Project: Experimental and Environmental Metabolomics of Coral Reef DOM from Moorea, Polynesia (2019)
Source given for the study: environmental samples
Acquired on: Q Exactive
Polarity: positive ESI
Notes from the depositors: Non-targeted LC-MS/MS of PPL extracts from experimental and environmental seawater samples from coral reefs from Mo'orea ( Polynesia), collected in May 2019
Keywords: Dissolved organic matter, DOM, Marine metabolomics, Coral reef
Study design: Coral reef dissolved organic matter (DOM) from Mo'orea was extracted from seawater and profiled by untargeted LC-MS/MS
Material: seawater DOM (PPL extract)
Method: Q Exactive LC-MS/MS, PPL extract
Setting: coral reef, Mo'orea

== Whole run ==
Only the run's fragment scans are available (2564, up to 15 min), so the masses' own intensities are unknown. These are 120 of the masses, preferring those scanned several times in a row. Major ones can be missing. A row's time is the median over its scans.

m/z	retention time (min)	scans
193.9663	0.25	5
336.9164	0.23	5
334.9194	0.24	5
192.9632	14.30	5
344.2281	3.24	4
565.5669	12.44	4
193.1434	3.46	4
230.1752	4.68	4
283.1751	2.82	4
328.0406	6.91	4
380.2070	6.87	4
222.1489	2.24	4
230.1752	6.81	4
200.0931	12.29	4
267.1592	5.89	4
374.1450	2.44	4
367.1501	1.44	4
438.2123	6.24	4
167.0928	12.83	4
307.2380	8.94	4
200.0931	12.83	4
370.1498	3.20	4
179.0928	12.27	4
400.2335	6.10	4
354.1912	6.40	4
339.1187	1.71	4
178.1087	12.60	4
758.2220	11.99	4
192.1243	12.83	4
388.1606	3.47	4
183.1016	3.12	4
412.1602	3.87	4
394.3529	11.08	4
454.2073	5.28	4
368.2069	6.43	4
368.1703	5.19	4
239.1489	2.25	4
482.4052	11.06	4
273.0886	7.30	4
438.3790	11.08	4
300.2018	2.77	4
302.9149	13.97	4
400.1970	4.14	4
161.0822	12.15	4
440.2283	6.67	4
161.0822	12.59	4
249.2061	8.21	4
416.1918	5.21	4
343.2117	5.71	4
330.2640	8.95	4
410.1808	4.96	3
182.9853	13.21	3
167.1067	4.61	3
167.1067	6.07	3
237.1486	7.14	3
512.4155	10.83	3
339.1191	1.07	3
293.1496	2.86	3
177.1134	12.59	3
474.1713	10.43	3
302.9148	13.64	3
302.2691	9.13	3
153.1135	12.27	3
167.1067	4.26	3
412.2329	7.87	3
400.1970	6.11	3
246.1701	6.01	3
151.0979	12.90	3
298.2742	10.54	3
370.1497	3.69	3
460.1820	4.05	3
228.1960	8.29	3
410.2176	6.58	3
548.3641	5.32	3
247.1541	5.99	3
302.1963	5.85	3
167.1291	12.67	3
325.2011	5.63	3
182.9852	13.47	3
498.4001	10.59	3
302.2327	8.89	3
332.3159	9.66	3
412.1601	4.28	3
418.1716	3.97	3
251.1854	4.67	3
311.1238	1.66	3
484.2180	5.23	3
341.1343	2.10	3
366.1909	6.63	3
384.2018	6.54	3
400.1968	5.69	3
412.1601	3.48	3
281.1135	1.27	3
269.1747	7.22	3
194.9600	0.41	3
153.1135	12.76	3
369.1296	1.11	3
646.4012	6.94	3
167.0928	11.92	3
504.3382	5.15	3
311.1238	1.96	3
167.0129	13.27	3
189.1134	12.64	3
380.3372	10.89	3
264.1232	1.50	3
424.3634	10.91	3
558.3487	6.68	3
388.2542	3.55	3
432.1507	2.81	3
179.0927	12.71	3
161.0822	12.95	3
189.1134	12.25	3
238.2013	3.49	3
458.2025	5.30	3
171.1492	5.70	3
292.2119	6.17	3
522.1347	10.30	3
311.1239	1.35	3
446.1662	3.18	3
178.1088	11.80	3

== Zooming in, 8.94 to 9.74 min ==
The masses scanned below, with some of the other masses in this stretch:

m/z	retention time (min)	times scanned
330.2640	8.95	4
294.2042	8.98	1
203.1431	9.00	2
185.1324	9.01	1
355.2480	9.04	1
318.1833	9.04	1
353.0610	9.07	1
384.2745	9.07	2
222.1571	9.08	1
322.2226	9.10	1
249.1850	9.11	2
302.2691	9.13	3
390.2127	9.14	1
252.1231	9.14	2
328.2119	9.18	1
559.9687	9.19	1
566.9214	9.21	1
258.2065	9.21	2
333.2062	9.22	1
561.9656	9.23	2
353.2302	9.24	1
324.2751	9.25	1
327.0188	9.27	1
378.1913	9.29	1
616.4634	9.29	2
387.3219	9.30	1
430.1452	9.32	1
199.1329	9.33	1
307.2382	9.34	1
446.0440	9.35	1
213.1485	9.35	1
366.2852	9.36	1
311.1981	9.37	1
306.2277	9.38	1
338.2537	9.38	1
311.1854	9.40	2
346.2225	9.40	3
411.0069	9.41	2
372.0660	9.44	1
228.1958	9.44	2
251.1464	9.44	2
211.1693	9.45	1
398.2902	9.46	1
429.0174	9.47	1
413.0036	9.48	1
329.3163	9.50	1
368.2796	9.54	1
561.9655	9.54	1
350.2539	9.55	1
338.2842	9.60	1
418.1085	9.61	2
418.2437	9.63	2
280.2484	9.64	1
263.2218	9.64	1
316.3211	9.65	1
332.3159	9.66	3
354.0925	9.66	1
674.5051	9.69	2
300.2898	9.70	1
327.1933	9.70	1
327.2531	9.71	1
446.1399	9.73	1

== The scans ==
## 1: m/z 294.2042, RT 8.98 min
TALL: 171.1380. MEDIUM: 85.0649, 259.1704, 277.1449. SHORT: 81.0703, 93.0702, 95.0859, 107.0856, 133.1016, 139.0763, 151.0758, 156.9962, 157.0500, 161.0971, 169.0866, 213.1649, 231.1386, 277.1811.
Tentatively Gly-C13:0, CCCCCCCCCCCCC(=O)NCC(=O)O or a related isomer (C15H29NO3, [M+Na]+). This ion alone may not settle the call.
Peak assignments: 171.1380 C10H19O2+; 169.0866 C9H13O3+; 161.0971 C11H13O+; 151.0758 C9H11O2+; 139.0763 C8H11O2+; 133.1016 C10H13+; 107.0856 C8H11+; 95.0859 C7H11+; 93.0702 C7H9+; 85.0649 C5H9O+; 81.0703 C6H9+

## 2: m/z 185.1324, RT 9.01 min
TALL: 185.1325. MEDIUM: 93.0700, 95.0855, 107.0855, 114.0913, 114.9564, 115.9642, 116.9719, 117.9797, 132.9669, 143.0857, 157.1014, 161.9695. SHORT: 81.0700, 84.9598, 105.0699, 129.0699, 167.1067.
Ion formula probably C14H17+.

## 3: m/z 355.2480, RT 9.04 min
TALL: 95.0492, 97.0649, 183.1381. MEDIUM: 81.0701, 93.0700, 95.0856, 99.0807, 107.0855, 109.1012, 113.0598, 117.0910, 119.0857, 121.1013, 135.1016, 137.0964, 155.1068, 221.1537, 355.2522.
C20H35O5+; most likely C20H34O5 as [M+H]+. No structure assigned.
Peak assignments: 355.2522 C20H35O5+ (precursor); 221.1537 C14H21O2+; 183.1381 C11H19O2+; 155.1068 C9H15O2+; 137.0964 C9H13O+; 135.1016 C6H15O3+; 121.1013 C9H13+; 119.0857 C9H11+; 117.0910 C6H13O2+; 113.0598 C6H9O2+; 109.1012 C8H13+; 107.0855 C8H11+; 99.0807 C6H11O+; 97.0649 C6H9O+; 95.0856 C7H11+; 95.0492 C6H7O+; 93.0700 C7H9+; 81.0701 C6H9+

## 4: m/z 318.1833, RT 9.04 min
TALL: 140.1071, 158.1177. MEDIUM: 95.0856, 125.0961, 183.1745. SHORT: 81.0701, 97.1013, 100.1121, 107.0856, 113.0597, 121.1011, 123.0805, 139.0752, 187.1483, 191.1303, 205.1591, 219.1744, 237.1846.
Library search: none. No formula scored well. Small ions: 158.1177 C8H16NO2+, 140.1071 C8H14NO+, 125.0961 C8H13O+, 107.0856 C8H11+, 97.1013 C7H13+, 95.0856 C7H11+, 81.0701 C6H9+.

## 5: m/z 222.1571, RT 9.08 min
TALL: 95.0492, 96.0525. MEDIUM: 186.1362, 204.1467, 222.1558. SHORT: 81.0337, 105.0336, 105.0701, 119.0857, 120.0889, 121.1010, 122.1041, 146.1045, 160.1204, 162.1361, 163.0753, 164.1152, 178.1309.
Composition C14H21O2+; not identified further. The selected precursor is its M+1 isotope peak.

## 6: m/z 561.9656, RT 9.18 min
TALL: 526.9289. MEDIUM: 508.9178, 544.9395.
Likely inorganic or metal-containing ion.

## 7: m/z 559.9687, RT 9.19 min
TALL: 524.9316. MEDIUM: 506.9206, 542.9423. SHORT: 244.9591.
Likely inorganic or metal-containing ion.

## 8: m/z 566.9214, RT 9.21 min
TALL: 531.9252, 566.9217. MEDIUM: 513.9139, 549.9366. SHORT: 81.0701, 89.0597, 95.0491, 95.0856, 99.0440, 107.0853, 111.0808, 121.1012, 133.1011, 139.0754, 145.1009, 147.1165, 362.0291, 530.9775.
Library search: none. No formula scored well. Small ions: 121.1012 C9H13+, 107.0853 C8H11+, 99.0440 C5H7O2+, 95.0491 C6H7O+, 81.0701 C6H9+.

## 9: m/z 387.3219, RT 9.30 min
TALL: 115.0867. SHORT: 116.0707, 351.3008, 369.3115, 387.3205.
Tentatively 3-hydroxyhexadecanoyl ornithine, CCCCCCCCCCCCCC(O)CC(=O)NC(CCCN)C(=O)O or a related isomer (C21H42N2O4, [M+H]+). Class: Carboxylic acids and derivatives.
Peak assignments: 387.3205 C21H43N2O4+ (precursor); 369.3115 C21H41N2O3+ (loss of H2O); 351.3008 C21H39N2O2+ (loss of 2 H2O); 116.0707 C5H10NO2+; 115.0867 C5H11N2O+

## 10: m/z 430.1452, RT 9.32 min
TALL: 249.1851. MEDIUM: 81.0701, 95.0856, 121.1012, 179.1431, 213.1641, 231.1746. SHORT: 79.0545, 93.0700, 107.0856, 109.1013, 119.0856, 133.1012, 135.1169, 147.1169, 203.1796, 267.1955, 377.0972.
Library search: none. Formula candidates: C20H29ClNO5S+, score 0.08. Small ions: 147.1169 C11H15+, 135.1169 C10H15+, 133.1012 C10H13+, 121.1012 C9H13+, 119.0856 C9H11+, 109.1013 C8H13+, 107.0856 C8H11+, 95.0856 C7H11+, 93.0700 C7H9+, 81.0701 C6H9+, 79.0545 C6H7+.

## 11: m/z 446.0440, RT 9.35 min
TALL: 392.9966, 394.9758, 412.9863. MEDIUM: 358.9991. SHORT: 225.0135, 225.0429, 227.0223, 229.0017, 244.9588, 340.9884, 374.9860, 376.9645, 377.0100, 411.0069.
Likely metal adduct ion.

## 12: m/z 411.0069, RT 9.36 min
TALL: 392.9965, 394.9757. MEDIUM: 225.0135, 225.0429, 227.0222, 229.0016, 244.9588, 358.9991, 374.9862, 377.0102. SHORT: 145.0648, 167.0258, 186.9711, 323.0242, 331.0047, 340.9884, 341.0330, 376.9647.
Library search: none. No formula scored well. Precursor loses H2O to 392.9965, 2 H2O to 374.9862.

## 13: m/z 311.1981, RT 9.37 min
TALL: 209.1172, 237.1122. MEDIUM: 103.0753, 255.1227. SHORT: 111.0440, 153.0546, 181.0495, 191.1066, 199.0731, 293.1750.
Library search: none. No formula scored well. Small ions: 153.0546 C8H9O3+, 103.0753 C5H11O2+.

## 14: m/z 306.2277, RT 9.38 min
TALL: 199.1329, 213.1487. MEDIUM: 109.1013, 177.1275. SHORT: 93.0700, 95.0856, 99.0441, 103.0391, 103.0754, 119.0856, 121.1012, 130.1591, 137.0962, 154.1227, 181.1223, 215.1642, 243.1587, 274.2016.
Ion formula probably C15H32NO5+. This ion alone may not settle the call.
Peak assignments: 274.2016 C14H28NO4+ (loss of CH4O); 243.1587 C13H23O4+; 213.1487 C12H21O3+; 177.1275 C12H17O+; 154.1227 C9H16NO+; 137.0962 C9H13O+; 121.1012 C9H13+; 119.0856 C9H11+; 109.1013 C8H13+; 103.0754 C5H11O2+; 103.0391 C4H7O3+; 99.0441 C5H7O2+; 95.0856 C7H11+; 93.0700 C7H9+

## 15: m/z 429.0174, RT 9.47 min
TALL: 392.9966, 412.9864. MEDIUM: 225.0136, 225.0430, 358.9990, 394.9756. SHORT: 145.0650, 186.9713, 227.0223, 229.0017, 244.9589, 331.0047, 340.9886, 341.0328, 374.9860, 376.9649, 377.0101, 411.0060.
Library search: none. No formula scored well. Precursor loses 2 H2O to 392.9966, 3 H2O to 374.9860.

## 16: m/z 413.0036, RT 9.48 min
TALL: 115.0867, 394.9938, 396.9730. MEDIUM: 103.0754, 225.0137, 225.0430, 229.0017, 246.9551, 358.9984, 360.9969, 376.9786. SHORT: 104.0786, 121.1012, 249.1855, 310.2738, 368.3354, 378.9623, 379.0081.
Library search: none. No formula scored well. Precursor loses H2O to 394.9938. Small ions: 121.1012 C9H13+, 115.0867 C5H11N2O+, 103.0754 C5H11O2+.

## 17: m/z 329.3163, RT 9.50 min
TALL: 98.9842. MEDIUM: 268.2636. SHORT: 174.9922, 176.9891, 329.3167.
C19H41N2O2+; most likely C19H40N2O2 as [M+H]+. No structure assigned. Some main peaks are unassigned, so the spectrum may be mixed.

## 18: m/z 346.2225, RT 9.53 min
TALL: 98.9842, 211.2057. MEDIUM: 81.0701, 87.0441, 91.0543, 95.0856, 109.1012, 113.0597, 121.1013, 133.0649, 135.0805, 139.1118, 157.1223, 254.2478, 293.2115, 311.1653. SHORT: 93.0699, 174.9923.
Ion formula probably C17H32NO6+. A better scan would help confirm this.
Peak assignments: 211.2057 C14H27O+; 157.1223 C9H17O2+; 139.1118 C9H15O+; 135.0805 C9H11O+; 133.0649 C9H9O+; 121.1013 C9H13+; 113.0597 C6H9O2+; 109.1012 C8H13+; 95.0856 C7H11+; 93.0699 C7H9+; 91.0543 C7H7+; 87.0441 C4H7O2+; 81.0701 C6H9+

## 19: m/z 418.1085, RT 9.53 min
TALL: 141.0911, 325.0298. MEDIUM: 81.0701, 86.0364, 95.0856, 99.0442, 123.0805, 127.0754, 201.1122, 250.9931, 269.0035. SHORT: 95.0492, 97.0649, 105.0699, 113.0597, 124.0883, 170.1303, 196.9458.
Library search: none. Formula candidates: C11H26NNaO12P+, score 0.10. Small ions: 141.0911 C8H13O2+, 127.0754 C7H11O2+, 123.0805 C8H11O+, 113.0597 C6H9O2+, 105.0699 C8H9+, 99.0442 C5H7O2+, 97.0649 C6H9O+, 95.0856 C7H11+, 95.0492 C6H7O+, 81.0701 C6H9+.

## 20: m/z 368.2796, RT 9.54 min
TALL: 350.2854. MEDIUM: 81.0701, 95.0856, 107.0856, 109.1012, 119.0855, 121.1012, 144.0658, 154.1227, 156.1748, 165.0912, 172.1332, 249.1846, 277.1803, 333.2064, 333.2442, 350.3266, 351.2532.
Composition C21H38NO4+; not identified further.
Peak assignments: 351.2532 C21H35O4+ (loss of NH3); 249.1846 C16H25O2+; 172.1332 C9H18NO2+; 165.0912 C10H13O2+; 156.1748 C10H22N+; 154.1227 C9H16NO+; 121.1012 C9H13+; 119.0855 C9H11+; 109.1012 C8H13+; 107.0856 C8H11+; 95.0856 C7H11+; 81.0701 C6H9+

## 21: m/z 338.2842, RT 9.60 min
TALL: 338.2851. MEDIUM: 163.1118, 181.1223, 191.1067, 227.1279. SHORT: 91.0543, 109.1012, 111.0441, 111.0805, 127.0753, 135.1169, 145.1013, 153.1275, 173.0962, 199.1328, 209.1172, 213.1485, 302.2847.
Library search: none. No formula scored well. Small ions: 145.1013 C11H13+, 135.1169 C10H15+, 127.0753 C7H11O2+, 111.0805 C7H11O+, 111.0441 C6H7O2+, 109.1012 C8H13+, 91.0543 C7H7+.

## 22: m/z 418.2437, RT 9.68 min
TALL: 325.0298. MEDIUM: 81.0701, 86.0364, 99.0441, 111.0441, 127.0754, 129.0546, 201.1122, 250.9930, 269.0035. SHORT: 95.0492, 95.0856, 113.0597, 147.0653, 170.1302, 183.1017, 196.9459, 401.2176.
Composition C20H36NO8+; not identified further.
Peak assignments: 401.2176 C20H33O8+ (loss of NH3); 201.1122 C10H17O4+; 183.1017 C10H15O3+; 147.0653 C6H11O4+; 129.0546 C6H9O3+; 127.0754 C7H11O2+; 113.0597 C6H9O2+; 111.0441 C6H7O2+; 99.0441 C5H7O2+; 95.0856 C7H11+; 95.0492 C6H7O+; 81.0701 C6H9+

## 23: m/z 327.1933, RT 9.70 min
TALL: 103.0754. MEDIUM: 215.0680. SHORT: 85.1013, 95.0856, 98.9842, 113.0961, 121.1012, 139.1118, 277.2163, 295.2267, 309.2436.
Ion formula probably C14H32O6P+.
Peak assignments: 215.0680 C6H16O6P+; 121.1012 C9H13+; 113.0961 C7H13O+; 103.0754 C5H11O2+; 98.9842 H4O4P+; 85.1013 C6H13+

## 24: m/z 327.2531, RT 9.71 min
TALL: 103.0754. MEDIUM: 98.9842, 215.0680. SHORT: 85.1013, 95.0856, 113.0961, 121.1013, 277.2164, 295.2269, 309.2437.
C19H35O4+; most likely C19H34O4 as [M+H]+. No structure assigned. Class: Fatty Acyls.
Peak assignments: 295.2269 C18H31O3+ (loss of CH4O); 277.2164 C18H29O2+; 113.0961 C7H13O+; 103.0754 C5H11O2+; 85.1013 C6H13+

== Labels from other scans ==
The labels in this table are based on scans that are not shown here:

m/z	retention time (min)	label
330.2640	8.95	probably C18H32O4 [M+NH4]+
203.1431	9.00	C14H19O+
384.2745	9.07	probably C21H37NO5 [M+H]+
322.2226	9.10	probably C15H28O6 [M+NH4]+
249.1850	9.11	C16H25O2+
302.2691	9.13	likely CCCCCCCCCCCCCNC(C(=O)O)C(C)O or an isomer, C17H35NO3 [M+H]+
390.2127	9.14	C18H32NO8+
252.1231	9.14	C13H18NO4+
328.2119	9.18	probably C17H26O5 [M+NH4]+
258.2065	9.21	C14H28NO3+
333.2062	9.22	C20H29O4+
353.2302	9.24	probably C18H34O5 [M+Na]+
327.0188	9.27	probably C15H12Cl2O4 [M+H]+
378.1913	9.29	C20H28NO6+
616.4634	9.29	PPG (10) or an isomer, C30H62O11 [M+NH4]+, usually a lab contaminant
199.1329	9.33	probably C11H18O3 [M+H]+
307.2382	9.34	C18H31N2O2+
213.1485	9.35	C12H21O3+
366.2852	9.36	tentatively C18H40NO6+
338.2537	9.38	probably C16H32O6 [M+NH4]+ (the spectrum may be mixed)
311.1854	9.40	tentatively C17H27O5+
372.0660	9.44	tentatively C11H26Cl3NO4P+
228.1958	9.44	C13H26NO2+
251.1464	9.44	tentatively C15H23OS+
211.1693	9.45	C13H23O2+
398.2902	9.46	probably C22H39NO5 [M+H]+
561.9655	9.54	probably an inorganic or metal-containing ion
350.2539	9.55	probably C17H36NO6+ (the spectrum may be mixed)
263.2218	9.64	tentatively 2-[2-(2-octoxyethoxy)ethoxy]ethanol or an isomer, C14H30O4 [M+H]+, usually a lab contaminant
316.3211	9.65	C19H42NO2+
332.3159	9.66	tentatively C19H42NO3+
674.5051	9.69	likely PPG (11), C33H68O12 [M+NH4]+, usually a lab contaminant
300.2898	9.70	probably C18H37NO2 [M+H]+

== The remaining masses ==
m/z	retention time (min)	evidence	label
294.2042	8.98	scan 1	tentatively Gly-C13:0 or an isomer, C15H29NO3 [M+Na]+
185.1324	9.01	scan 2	tentatively C14H17+
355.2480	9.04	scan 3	probably C20H34O5 [M+H]+
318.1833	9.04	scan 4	no label
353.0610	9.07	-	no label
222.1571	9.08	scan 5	perhaps an isotope peak of C14H21O2+
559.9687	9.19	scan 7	probably an inorganic or metal-containing ion
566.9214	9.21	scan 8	no label
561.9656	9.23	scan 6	probably an inorganic or metal-containing ion
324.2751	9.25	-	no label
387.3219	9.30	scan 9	tentatively 3-hydroxyhexadecanoyl ornithine or an isomer, C21H42N2O4 [M+H]+
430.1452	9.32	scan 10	no label
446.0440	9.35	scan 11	probably a metal adduct ion
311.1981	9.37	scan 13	no label
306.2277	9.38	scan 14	tentatively C15H32NO5+
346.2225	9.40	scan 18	tentatively C17H32NO6+
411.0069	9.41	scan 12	no label
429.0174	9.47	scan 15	no label
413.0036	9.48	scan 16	no label
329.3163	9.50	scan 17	probably C19H40N2O2 [M+H]+ (the spectrum may be mixed)
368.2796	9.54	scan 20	C21H38NO4+
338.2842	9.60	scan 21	no label
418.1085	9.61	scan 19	no label
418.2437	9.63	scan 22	C20H36NO8+
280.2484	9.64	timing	probably [M+NH4]+ of the molecule that gives 263.2218 (tentatively 2-[2-(2-octoxyethoxy)ethoxy]ethanol or an isomer), usually a lab contaminant
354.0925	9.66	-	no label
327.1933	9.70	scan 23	tentatively C14H32O6P+
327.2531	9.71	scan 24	probably C19H34O4 [M+H]+
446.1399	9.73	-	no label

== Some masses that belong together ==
- At 9.64 min, 2 masses probably come from one molecule, tentatively 2-[2-(2-octoxyethoxy)ethoxy]ethanol or an isomer (C14H30O4), usually a lab contaminant: 263.2218 [M+H]+ and 280.2484 [M+NH4]+.